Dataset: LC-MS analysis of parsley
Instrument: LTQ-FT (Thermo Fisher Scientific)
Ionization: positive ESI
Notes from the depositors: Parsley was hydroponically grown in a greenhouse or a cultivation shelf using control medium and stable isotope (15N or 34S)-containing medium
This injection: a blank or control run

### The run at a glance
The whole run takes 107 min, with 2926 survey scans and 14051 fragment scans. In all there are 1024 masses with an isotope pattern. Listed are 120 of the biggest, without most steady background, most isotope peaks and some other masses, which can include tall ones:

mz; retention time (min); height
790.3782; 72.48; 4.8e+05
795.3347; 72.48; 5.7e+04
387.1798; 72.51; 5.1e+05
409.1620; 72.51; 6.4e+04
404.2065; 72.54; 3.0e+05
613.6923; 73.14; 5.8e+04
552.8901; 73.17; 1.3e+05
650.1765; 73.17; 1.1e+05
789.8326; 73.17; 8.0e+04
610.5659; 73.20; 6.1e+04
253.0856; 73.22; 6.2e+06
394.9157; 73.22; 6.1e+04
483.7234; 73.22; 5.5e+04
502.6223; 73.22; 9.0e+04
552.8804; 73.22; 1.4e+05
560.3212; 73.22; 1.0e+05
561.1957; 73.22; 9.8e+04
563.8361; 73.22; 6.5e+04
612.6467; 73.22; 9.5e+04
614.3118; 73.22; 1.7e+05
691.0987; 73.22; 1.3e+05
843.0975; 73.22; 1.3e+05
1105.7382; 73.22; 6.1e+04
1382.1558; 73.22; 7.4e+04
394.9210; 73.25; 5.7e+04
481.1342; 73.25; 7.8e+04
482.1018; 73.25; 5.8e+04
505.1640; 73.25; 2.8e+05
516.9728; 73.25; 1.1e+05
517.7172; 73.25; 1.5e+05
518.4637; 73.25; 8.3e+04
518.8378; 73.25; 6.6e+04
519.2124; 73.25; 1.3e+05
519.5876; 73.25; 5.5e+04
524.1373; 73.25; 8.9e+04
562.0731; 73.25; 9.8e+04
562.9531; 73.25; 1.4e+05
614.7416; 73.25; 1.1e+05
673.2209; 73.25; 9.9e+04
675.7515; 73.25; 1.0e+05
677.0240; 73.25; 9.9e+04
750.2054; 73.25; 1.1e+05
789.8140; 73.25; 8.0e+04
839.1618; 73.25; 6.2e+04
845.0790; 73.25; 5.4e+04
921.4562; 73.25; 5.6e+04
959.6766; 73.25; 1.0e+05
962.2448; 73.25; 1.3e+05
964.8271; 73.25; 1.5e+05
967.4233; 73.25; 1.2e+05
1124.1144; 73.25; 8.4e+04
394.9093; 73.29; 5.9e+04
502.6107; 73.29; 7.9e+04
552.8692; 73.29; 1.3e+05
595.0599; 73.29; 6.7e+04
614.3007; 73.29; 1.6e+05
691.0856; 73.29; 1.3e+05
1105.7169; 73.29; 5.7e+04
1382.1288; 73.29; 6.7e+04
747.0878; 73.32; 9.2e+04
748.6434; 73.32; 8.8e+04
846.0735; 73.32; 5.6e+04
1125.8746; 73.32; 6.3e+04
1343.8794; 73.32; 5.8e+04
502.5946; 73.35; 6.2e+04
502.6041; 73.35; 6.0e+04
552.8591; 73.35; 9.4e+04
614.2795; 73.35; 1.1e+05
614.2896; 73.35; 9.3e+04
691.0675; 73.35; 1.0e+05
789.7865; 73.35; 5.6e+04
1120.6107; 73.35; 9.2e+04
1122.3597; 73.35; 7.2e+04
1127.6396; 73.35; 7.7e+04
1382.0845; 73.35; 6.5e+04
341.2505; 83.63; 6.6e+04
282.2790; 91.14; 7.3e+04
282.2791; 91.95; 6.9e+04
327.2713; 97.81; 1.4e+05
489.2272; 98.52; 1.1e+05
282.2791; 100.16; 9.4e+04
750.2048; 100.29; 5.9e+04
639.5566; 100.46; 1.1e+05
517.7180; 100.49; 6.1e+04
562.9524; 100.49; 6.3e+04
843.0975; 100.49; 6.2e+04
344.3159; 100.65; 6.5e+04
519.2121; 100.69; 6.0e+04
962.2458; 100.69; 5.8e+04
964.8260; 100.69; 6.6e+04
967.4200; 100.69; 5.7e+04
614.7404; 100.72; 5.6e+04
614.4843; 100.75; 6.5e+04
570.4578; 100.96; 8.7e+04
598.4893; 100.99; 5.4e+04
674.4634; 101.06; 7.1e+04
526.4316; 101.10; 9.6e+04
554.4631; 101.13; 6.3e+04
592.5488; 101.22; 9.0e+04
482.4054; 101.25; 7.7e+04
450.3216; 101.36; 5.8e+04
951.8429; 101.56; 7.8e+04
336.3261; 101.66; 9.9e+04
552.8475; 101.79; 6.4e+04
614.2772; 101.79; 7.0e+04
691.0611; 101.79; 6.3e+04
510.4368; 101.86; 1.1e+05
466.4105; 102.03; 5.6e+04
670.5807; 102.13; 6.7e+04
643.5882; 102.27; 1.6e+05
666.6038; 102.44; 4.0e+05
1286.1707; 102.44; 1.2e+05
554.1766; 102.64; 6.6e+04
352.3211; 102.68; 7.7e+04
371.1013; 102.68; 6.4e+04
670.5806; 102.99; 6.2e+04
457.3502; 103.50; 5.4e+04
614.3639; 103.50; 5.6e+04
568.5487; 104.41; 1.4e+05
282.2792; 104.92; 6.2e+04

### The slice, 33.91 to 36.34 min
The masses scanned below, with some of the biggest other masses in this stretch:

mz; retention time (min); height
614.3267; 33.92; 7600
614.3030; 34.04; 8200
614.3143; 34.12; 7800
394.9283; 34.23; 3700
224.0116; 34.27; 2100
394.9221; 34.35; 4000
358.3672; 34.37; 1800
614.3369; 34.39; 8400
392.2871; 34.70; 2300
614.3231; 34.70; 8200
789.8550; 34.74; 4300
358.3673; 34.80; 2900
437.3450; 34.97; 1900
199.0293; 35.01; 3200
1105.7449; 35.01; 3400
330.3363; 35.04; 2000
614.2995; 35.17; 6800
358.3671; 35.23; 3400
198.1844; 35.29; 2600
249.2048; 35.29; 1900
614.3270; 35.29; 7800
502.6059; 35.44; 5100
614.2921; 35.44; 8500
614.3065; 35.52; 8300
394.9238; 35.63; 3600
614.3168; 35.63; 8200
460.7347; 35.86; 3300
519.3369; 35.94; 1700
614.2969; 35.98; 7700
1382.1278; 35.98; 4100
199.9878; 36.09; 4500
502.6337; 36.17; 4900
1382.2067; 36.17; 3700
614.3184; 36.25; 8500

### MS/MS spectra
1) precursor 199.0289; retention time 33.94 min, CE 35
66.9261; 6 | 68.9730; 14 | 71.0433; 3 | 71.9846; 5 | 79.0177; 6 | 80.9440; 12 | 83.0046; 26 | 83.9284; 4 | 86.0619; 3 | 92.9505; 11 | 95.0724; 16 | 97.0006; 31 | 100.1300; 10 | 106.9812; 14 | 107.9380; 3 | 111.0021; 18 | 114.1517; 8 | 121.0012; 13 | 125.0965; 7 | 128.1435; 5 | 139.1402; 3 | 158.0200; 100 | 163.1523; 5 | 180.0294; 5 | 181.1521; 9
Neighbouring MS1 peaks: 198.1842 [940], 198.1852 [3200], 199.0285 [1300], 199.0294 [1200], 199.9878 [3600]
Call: Not annotated. The spectrum may be mixed.

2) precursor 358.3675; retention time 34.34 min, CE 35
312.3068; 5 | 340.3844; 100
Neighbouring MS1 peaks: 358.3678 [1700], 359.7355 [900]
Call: Best ion formula, uncertain: C22H48NO2+. Much of the strong signal is not assigned to this ion.

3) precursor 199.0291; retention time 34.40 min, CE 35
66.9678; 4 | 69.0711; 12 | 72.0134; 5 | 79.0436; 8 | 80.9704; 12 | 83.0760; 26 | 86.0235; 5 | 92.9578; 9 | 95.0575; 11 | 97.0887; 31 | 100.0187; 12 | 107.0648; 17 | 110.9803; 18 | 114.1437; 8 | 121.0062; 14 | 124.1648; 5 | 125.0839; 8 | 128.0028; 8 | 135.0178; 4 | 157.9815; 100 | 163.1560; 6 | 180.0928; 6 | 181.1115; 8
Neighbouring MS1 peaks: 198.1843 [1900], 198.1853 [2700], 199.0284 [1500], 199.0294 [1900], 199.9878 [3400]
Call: Fragments with one fitting formula: 86.0235 C3H4NO2+. The spectrum may be mixed.

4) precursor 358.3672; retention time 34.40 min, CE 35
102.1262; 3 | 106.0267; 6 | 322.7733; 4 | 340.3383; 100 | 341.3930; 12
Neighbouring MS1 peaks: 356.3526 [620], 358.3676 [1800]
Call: Best ion formula, uncertain: C22H48NO2+. This scan alone may not settle the call. Much of the strong signal is not assigned to this ion.

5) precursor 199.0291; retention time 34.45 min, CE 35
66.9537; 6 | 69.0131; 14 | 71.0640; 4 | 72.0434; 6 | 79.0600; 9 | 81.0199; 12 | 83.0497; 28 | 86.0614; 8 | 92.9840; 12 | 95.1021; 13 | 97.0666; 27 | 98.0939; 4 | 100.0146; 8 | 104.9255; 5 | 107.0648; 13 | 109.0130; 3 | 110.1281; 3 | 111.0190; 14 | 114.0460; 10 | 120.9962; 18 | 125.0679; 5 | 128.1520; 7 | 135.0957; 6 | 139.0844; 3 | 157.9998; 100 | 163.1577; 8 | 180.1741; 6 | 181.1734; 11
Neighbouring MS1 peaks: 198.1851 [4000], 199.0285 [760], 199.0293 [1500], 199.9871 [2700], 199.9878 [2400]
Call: Fragments with one fitting formula: 111.0190 C4H3N2O2+, 83.0497 C5H7O+.

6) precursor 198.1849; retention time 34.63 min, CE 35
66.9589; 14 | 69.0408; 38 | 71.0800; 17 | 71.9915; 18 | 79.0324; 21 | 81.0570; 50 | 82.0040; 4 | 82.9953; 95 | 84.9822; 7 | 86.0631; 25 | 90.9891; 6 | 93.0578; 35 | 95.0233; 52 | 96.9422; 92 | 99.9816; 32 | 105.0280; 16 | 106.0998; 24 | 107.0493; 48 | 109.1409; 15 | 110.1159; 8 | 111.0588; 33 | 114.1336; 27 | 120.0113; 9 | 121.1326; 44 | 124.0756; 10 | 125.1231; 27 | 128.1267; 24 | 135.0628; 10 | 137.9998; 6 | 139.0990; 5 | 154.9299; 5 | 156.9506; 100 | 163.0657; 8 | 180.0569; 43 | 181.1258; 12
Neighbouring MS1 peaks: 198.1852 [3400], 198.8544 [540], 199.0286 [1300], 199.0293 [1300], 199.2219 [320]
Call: Unknown.

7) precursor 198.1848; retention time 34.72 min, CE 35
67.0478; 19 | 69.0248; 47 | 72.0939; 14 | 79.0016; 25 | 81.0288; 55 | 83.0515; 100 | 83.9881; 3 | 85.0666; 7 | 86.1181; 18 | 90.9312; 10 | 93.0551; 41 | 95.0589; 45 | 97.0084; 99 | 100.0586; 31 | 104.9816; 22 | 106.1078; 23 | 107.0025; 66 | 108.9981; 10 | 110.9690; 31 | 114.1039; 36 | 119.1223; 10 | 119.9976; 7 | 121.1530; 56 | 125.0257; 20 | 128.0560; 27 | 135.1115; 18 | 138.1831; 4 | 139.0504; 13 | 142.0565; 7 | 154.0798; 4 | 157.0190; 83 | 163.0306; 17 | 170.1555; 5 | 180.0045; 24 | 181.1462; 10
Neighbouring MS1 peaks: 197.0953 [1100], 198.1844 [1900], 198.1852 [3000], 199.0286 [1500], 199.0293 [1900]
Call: Best ion formula, uncertain: C12H24NO+. Much of the strong signal is not assigned to this ion.

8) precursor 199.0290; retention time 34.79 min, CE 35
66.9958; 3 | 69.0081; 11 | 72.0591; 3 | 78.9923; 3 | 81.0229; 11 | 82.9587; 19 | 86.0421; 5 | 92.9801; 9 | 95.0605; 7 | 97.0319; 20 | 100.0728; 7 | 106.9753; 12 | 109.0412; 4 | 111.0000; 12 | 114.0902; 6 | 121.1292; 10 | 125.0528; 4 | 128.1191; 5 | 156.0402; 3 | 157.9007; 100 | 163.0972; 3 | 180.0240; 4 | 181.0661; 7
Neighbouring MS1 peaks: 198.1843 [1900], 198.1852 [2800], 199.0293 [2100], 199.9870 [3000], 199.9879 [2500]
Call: Fragments with one fitting formula: 95.0605 C5H7N2+, 69.0081 C2HN2O+.

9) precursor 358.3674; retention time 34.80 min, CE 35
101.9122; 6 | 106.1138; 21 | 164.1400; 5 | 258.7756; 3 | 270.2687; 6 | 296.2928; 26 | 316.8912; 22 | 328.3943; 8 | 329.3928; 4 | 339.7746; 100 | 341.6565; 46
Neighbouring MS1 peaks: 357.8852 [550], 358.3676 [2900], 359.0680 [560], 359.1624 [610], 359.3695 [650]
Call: Best ion formula, uncertain: C22H48NO2+. Much of the strong signal is not assigned to this ion.

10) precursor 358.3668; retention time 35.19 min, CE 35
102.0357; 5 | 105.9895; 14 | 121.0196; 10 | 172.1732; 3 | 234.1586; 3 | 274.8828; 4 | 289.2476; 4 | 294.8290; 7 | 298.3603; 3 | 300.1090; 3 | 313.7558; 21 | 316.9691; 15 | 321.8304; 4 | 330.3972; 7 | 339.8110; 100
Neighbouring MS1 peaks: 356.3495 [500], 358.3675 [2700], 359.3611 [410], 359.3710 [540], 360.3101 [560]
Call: Best ion formula, uncertain: C22H48NO2+. This scan alone may not settle the call. Much of the strong signal is not assigned to this ion.

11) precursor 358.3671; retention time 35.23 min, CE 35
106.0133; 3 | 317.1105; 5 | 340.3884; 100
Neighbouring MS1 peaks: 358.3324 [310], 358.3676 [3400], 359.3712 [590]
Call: Best ion formula, uncertain: C22H48NO2+. Much of the strong signal is not assigned to this ion.

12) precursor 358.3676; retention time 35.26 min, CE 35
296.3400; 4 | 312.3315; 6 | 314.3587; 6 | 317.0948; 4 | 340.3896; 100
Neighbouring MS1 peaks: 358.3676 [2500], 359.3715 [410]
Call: Best ion formula, uncertain: C22H48NO2+. Much of the strong signal is not assigned to this ion.

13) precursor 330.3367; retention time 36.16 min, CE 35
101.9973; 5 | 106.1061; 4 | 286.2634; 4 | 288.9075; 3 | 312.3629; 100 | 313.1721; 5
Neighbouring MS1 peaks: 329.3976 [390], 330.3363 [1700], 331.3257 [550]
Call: Best ion formula, uncertain: C20H44NO2+. This scan alone may not settle the call. Much of the strong signal is not assigned to this ion.

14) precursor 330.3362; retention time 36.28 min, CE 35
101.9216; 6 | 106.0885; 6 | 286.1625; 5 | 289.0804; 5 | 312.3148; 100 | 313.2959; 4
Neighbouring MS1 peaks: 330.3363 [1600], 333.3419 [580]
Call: Best ion formula, uncertain: C20H44NO2+. Much of the strong signal is not assigned to this ion.

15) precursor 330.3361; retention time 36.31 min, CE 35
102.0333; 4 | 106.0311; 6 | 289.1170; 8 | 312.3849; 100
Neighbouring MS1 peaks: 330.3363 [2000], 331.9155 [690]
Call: Best ion formula, uncertain: C20H44NO2+. This scan alone may not settle the call. Much of the strong signal is not assigned to this ion.

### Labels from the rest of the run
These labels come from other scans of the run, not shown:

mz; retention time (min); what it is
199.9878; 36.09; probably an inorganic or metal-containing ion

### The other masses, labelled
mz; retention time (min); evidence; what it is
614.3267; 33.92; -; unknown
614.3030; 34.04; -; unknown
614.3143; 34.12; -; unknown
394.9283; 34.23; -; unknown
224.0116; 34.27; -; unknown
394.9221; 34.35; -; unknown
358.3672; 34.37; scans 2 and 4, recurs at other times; tentatively C22H48NO2+ (the spectrum may be mixed) (perhaps background, or a peak's tail)
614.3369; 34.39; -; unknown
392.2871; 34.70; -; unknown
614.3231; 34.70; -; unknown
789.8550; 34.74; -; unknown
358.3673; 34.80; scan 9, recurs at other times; tentatively C22H48NO2+ (the spectrum may be mixed) (perhaps background, or a peak's tail)
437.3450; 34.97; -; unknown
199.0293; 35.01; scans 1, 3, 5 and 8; unknown
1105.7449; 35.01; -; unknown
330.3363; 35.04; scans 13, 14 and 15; tentatively C20H44NO2+ (the spectrum may be mixed)
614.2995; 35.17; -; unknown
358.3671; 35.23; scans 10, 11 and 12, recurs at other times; tentatively C22H48NO2+ (the spectrum may be mixed) (perhaps background, or a peak's tail)
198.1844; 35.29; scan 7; tentatively C12H24NO+ (the spectrum may be mixed)
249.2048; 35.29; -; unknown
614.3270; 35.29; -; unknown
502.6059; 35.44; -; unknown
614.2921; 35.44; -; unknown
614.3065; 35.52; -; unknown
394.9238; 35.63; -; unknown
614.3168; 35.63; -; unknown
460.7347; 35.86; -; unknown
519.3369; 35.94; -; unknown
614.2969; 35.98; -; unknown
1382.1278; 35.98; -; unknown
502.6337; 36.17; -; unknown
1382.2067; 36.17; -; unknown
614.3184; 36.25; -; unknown